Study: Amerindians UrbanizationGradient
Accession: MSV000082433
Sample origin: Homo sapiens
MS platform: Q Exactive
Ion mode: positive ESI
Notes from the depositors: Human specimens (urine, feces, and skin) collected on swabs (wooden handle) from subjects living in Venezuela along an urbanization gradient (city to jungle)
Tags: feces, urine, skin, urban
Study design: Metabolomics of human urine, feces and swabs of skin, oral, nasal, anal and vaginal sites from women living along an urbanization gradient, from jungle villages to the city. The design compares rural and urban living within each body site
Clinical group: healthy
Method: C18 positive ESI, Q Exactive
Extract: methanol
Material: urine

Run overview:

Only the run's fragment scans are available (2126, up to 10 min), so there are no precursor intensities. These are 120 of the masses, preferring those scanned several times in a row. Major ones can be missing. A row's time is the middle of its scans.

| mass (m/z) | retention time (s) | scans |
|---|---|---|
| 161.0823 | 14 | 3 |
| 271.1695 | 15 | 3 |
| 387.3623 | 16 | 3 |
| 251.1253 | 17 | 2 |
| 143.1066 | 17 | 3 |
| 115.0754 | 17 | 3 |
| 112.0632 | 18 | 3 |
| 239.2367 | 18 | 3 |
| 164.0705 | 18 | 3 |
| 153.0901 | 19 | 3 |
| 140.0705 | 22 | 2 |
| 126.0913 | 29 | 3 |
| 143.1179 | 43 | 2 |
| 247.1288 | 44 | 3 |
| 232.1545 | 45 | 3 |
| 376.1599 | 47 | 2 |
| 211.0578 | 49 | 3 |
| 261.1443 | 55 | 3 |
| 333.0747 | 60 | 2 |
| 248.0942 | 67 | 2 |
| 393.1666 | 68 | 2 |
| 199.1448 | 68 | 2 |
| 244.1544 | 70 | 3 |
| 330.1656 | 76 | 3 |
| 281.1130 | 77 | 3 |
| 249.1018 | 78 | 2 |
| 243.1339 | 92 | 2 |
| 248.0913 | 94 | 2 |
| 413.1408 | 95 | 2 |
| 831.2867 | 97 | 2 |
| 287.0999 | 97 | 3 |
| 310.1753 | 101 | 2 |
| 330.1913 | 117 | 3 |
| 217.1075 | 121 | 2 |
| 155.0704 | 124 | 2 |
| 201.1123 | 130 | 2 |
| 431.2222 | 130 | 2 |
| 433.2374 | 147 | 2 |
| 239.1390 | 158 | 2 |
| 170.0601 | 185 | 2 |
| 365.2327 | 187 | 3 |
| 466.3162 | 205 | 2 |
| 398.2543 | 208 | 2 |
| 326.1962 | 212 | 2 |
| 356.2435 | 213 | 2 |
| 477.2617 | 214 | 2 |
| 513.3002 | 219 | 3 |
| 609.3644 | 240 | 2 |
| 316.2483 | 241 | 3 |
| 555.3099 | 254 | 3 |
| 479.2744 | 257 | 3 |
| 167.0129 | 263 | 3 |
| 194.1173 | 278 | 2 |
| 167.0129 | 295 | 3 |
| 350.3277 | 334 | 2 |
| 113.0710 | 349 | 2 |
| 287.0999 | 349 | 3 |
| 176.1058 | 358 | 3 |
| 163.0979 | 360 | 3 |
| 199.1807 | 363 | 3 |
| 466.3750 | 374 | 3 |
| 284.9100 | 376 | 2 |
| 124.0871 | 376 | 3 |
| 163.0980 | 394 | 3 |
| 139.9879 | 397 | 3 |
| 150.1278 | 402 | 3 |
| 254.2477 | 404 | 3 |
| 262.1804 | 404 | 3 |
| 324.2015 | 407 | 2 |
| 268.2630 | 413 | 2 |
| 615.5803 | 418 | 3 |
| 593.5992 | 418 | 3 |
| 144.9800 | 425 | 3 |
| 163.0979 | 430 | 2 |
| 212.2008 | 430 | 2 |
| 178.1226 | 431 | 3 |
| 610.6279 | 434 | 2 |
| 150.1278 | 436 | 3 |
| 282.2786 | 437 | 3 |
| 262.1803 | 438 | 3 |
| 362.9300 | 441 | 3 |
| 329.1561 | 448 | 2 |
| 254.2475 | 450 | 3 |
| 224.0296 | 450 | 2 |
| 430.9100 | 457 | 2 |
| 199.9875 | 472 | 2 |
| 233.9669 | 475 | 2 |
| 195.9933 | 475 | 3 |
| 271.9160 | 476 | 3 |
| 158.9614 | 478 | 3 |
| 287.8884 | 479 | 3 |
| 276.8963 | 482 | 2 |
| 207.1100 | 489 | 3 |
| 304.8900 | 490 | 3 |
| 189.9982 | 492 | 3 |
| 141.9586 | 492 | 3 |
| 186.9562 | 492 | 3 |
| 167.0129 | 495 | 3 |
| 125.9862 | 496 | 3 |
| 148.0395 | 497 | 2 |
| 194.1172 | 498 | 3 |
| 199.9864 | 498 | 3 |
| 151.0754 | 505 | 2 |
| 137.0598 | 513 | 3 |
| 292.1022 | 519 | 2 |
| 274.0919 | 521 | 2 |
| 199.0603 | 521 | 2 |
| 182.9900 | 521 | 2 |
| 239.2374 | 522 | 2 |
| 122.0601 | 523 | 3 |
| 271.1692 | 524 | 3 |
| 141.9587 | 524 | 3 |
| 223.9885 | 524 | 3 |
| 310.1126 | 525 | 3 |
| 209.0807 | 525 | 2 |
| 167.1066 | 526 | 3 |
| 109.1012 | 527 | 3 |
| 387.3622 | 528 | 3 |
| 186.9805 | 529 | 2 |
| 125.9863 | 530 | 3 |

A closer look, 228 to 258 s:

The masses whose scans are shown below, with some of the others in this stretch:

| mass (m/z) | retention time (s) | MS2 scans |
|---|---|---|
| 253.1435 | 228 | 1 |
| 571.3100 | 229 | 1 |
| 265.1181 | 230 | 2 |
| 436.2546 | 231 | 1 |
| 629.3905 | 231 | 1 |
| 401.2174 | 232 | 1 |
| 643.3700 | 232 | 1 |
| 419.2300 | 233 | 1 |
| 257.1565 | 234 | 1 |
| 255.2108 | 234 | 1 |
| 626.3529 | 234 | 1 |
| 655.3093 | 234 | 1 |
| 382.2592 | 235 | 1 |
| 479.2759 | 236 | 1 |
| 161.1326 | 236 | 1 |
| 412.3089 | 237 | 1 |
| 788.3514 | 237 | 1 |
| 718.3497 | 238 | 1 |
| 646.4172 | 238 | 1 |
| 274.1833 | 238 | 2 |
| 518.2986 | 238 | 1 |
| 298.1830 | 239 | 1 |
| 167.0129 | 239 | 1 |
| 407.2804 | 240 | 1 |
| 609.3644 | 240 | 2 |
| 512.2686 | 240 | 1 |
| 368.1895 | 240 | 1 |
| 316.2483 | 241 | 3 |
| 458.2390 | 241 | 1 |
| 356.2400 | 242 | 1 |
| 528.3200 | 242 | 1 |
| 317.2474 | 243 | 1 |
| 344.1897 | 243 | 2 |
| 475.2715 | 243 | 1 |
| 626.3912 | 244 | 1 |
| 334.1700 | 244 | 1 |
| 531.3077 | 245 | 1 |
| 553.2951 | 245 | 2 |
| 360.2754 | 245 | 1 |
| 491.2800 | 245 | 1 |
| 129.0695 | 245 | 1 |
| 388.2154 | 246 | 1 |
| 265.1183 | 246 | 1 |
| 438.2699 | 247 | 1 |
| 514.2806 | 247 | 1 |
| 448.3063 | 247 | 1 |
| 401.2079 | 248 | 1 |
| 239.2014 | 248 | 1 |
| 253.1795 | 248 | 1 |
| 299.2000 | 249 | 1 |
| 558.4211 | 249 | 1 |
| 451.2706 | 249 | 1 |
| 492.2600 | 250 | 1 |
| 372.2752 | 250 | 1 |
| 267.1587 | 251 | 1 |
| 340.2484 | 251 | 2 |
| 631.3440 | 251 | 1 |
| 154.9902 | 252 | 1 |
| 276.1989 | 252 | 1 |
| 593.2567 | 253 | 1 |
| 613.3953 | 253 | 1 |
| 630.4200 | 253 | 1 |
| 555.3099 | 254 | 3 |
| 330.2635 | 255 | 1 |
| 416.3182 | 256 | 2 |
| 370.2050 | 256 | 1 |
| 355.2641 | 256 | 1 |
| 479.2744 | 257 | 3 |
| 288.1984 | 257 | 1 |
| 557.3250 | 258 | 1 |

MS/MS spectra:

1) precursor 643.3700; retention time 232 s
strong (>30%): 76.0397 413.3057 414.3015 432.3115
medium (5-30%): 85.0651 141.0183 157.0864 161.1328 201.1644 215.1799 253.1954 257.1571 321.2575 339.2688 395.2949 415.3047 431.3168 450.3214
Low-mass fragments fit 161.1328 C12H17+, 157.0864 C8H13O3+, 85.0651 C5H9O+, 76.0397 C2H6NO2+.

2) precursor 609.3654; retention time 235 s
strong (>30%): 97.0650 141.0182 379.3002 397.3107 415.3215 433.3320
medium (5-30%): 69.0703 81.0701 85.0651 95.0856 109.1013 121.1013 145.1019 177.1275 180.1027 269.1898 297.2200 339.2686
Fragments: 433.3320 C27H45O4+, 415.3215 C27H43O3+, 397.3107 C27H41O2+, 379.3002 C27H39O+. C33H53O10+; most likely C33H52O10 as [M+H]+. No structure assigned. Likely class: Steroids and steroid derivatives.

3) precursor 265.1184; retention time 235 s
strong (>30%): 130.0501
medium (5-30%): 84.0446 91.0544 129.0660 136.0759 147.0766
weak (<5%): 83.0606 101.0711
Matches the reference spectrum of Phenylacetylglutamine. Formula C13H16N2O4, ion [M+H]+, structure NC(=O)CCC(NC(=O)Cc1ccccc1)C(=O)O.

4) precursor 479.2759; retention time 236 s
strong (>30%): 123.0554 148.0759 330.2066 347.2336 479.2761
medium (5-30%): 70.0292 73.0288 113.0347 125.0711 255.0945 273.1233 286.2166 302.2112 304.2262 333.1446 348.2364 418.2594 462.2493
Best ion formula, uncertain: C25H39N2O7+. A better scan would help confirm this.

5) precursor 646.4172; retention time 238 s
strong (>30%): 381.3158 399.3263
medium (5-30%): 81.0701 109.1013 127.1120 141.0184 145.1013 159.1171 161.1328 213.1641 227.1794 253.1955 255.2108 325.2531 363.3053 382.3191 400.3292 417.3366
C33H60NO11+; most likely C33H56O11 as [M+NH4]+. No structure assigned.

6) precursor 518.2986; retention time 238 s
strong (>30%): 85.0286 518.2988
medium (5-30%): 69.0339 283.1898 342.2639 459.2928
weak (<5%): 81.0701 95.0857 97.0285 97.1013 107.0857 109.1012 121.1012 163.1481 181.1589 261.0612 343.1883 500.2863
Tentative formulas, best first: C25H44NO10+, score 0.50. If right, neutral C25H43NO10, [M+H]+. Under C25H44NO10+: fragment formulas: 500.2863 C25H42NO9+, 342.2639 C19H36NO4+, 283.1898 C16H27O4+, 109.1012 C8H13+, 85.0286 C4H5O2+, 69.0339 C4H5O+.

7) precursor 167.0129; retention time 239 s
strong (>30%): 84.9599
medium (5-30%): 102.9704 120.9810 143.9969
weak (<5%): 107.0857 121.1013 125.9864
Likely inorganic or metal-containing ion.

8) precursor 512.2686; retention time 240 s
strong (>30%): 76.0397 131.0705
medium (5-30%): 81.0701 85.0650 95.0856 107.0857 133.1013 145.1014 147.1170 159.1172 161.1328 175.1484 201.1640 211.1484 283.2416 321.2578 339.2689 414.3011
Fragments: 321.2578 C24H33+, 131.0705 C6H11O3+, 76.0397 C2H6NO2+. C26H42NO7S+; most likely C26H41NO7S as [M+H]+. No structure assigned. Likely class: Steroids and steroid derivatives.
Possible structures (probability): CC(CCC(=O)NCC(=O)O)C1CCC2C3CC=C4CC(OS(=O)(=O)O)CCC4(C)C3CCC12C as [M+H]+, p=27%; CC(CCC(=O)NCC(=O)O)C1CCC2C3C(O)CC4CC(OS(=O)(=O)O)CCC4(C)C3CCC12C as [M+H-H2O]+, p=5%; not listed, p=68%

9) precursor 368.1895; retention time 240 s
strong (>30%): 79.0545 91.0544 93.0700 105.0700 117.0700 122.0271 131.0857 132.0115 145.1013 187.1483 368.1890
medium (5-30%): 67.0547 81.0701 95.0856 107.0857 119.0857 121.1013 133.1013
Fragments: 187.1483 C14H19+, 122.0271 C3H8NO2S+. C19H30NO4S+; most likely C19H29NO4S as [M+H]+. No structure assigned.

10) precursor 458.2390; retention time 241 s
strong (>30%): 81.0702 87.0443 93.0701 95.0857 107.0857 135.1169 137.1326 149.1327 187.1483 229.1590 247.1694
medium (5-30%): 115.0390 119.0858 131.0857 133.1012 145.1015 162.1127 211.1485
Assigned ions: 247.1694 C16H23O2+, 187.1483 C14H19+, 135.1169 C10H15+, 95.0857 C7H11+, 93.0701 C7H9+, 81.0702 C6H9+. Best ion formula, uncertain: C22H36NO9+.

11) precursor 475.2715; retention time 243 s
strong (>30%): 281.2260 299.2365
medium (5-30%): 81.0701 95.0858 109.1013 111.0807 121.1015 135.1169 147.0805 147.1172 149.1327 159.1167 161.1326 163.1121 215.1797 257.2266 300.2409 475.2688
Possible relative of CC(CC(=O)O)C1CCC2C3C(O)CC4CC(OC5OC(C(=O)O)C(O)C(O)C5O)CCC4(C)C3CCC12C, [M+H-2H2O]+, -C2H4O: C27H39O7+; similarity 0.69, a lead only. Tentative formulas, best first: C27H39O7+, score 0.11. Low-mass fragments fit 147.1172 C11H15+, 135.1169 C10H15+, 109.1013 C8H13+, 95.0858 C7H11+, 81.0701 C6H9+.

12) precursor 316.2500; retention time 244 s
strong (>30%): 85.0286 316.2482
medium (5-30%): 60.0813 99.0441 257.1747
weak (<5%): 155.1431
Assigned ions: 85.0286 C4H5O2+, 60.0813 C3H10N+. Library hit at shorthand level: CAR 10:0 | C17H33NO4 | [M+H]+. The spectrum gives chain length, not branching or attachment site. Compound class: acylcarnitine.

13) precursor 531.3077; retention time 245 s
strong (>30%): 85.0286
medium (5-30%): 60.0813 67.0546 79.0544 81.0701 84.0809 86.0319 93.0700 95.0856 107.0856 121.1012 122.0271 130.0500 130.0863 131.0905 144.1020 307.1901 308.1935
Best ion formula, uncertain: C26H47N2O7S+. This ion alone may not settle the call.

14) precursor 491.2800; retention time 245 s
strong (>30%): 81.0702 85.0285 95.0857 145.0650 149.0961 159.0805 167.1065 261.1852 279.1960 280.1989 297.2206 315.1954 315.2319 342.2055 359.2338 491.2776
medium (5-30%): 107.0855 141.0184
Low-mass fragments fit 107.0855 C8H11+, 95.0857 C7H11+, 85.0285 C4H5O2+, 81.0702 C6H9+.

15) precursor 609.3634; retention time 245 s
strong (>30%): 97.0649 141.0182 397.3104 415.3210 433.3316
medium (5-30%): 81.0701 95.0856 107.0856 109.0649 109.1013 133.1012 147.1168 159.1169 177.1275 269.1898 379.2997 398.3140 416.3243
Assigned product ions: 433.3316 C27H45O4+, 415.3210 C27H43O3+, 397.3104 C27H41O2+, 177.1275 C12H17O+, 141.0182 C6H5O4+, 97.0649 C6H9O+. C33H53O10+; most likely C33H52O10 as [M+H]+. No structure assigned. Likely class: Steroids and steroid derivatives.

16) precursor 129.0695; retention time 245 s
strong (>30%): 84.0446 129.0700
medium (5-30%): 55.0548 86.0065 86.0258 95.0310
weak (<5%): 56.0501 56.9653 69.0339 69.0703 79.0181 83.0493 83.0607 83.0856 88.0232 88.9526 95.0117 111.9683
Best ion formula, uncertain: C10H9+.

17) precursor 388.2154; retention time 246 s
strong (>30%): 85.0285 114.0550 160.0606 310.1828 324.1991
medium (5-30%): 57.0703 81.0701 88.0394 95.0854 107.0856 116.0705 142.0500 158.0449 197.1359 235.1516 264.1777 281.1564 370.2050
Best ion formula, uncertain: C19H34NO5S+. This ion alone may not settle the call.

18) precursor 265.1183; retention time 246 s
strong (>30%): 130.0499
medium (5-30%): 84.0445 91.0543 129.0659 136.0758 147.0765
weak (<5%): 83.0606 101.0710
Assigned product ions: 136.0758 C8H10NO+, 130.0499 C5H8NO3+, 91.0543 C7H7+, 84.0445 C4H6NO+. [M+H]+, C13H16N2O4, NC(=O)CCC(NC(=O)Cc1ccccc1)C(=O)O, Phenylacetylglutamine [level 2]. Belongs to Organic acids and derivatives > Carboxylic acids and derivatives.

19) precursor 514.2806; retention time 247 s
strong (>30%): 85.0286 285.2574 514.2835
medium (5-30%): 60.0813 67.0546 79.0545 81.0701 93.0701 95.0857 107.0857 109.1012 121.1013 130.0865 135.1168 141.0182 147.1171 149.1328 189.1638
Tentative formulas, best first: C29H40NO7+, score 0.61. Under C29H40NO7+: fragments: 285.2574 C21H33+, 95.0857 C7H11+, 85.0286 C4H5O2+.

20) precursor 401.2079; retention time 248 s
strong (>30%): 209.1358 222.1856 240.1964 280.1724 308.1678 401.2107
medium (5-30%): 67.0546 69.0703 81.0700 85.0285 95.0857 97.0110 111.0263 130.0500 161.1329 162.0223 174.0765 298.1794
Best ion formula, uncertain: C19H33N2O5S+. A better scan would help confirm this.

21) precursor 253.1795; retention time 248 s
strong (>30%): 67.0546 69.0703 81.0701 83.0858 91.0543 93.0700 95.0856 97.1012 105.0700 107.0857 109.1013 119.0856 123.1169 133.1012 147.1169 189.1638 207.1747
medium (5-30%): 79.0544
Ion formula C15H25O3+; adduct and structure open. A better scan would help confirm this.

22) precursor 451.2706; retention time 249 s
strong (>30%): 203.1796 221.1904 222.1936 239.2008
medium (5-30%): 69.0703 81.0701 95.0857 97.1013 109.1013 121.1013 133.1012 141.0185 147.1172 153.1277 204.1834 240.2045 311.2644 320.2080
Low-mass fragments fit 147.1172 C11H15+, 133.1012 C10H13+, 97.1013 C7H13+, 81.0701 C6H9+, 69.0703 C5H9+.

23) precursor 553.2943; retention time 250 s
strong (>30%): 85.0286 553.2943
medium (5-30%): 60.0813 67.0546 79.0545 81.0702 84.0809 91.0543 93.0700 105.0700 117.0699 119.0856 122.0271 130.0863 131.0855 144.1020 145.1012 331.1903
Tentative formulas, best first: C28H45N2O7S+, score 0.10. Low-mass fragments fit 131.0855 C10H11+, 91.0543 C7H7+, 85.0286 C4H5O2+, 84.0809 C5H10N+, 60.0813 C3H10N+. Possible markers: 85.0286 (the acylcarnitine marker).

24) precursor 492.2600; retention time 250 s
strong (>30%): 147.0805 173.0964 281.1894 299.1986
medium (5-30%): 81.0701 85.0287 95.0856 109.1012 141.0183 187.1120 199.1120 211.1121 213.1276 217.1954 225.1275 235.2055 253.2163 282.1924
Best ion formula, uncertain: C26H38NO8+.
Possible structures for C26H34O8 [M+NH4]+ (probability): C#CC1(OC2OC(C(=O)O)C(O)C(O)C2O)CCC2C3CCC4=CC(=O)CCC4C3CCC21C, p=14%; not listed, p=86%

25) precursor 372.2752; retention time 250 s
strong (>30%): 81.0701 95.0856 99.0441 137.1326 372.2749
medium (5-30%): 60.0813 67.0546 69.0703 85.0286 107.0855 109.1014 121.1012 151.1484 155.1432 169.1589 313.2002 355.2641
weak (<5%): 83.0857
Best ion formula, uncertain: C20H38NO5+. A better scan would help confirm this.

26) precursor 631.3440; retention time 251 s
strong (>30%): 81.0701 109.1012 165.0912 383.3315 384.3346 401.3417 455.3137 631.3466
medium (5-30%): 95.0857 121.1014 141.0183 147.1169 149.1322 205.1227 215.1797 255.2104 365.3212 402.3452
C33H52NaO10+; most likely C33H52O10 as [M+Na]+. No structure assigned. A better scan would help confirm this.

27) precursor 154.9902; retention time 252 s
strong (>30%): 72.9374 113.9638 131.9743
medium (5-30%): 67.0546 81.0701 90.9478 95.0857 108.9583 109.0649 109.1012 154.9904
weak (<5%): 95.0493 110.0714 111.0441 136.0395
Likely inorganic or metal-containing ion.

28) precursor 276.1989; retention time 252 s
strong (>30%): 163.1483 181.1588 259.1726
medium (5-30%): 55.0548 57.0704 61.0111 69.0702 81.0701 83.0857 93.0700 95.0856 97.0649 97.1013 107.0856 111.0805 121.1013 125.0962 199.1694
Tentative formulas, best first: C14H30NO2S+, score 0.89. If right, neutral C14H29NO2S, [M+H]+. Neutral losses: NH3 to 259.1726. Low-mass fragments fit 97.1013 C7H13+, 83.0857 C6H11+, 69.0702 C5H9+, 57.0704 C4H9+, 55.0548 C4H7+.

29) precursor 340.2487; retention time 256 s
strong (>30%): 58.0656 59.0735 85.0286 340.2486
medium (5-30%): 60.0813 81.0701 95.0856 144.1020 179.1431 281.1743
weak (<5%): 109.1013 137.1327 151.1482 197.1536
acylcarnitine; CAR 12:2; C19H33NO4; [M+H]+. The chain is known only by its carbons and double bonds.

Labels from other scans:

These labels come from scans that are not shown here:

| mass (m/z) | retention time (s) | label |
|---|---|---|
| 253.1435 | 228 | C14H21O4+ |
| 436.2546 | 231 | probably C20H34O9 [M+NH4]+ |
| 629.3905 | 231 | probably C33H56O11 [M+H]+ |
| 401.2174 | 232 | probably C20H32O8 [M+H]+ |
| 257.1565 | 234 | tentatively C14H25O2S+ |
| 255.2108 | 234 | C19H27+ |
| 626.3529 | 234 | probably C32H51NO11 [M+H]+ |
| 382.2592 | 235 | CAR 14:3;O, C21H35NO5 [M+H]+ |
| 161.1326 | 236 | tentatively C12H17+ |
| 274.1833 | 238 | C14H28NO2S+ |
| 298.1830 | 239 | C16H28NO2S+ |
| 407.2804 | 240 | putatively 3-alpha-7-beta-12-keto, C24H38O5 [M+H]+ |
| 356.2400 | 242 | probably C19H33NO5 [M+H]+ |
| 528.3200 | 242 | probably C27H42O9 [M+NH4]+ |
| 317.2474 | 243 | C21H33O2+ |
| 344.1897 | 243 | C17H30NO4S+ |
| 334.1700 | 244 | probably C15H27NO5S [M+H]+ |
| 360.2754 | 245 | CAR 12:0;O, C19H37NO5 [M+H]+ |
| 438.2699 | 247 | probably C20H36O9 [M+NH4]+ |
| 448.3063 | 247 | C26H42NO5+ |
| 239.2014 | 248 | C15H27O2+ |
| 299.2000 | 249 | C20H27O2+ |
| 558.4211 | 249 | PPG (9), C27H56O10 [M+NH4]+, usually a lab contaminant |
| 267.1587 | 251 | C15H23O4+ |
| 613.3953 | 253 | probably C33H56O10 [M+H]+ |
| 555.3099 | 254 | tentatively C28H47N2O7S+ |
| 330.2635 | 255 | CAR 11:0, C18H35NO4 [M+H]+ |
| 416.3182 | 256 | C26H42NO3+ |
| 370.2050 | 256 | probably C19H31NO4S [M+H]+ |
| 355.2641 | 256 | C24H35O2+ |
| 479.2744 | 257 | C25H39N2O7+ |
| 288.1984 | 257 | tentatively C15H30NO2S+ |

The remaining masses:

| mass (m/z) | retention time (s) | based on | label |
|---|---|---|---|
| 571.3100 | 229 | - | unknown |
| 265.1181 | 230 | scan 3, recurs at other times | putatively Phenylacetylglutamine, C13H16N2O4 [M+H]+ (perhaps background, or a peak's tail) |
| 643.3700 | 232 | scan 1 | unknown |
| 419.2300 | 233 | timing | probably [M+H]+ of the molecule that gives 436.2546 (C20H34O9) |
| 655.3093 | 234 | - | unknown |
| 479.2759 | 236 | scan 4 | tentatively C25H39N2O7+ |
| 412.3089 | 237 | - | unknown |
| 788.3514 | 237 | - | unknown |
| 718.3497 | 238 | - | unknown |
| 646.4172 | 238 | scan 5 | probably C33H56O11 [M+NH4]+ |
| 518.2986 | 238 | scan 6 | unknown |
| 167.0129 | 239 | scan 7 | probably an inorganic or metal-containing ion |
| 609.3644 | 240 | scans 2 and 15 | probably C33H52O10 [M+H]+ |
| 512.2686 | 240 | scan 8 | probably C26H41NO7S [M+H]+ |
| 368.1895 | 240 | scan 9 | probably C19H29NO4S [M+H]+ |
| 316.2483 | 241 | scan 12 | putatively CAR 10:0, C17H33NO4 [M+H]+ |
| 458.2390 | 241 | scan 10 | tentatively C22H36NO9+ |
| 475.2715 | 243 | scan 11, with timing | probably [M+H-2H2O]+ of the molecule that gives 528.3200 (C27H42O9) |
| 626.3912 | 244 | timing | probably [M+NH4]+ of the molecule that gives 609.3644 (C33H52O10) |
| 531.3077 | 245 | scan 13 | tentatively C26H47N2O7S+ |
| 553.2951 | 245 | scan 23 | unknown |
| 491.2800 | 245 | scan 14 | unknown |
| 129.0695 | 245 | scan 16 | tentatively C10H9+ |
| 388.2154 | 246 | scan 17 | tentatively C19H34NO5S+ |
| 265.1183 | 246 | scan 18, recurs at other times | putatively Phenylacetylglutamine, C13H16N2O4 [M+H]+ (perhaps background, or a peak's tail) |
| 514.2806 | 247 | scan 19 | unknown |
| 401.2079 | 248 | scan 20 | tentatively C19H33N2O5S+ |
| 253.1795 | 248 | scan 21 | probably C15H25O3+ |
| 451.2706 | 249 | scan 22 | unknown |
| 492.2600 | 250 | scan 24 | tentatively C26H38NO8+ |
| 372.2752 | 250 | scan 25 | tentatively C20H38NO5+ |
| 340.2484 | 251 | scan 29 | CAR 12:2, C19H33NO4 [M+H]+ |
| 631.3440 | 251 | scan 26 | probably C33H52O10 [M+Na]+ |
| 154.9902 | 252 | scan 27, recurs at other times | probably an inorganic or metal-containing ion (perhaps background, or a peak's tail) |
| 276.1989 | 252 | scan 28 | unknown |
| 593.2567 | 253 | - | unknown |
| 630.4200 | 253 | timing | probably [M+NH4]+ of the molecule that gives 613.3953 (C33H56O10) |
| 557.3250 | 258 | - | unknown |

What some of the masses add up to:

- At 231 s, 2 masses probably come from one molecule, C20H34O9: 436.2546 [M+NH4]+ and 419.2300 [M+H]+.
- At 240 s, 2 masses probably come from one molecule, C33H52O10: 609.3644 [M+H]+ and 626.3912 [M+NH4]+.
- At 242 s, 2 masses probably come from one molecule, C27H42O9: 528.3200 [M+NH4]+ and 475.2715 [M+H-2H2O]+.
- At 253 s, 2 masses probably come from one molecule, C33H56O10: 613.3953 [M+H]+ and 630.4200 [M+NH4]+.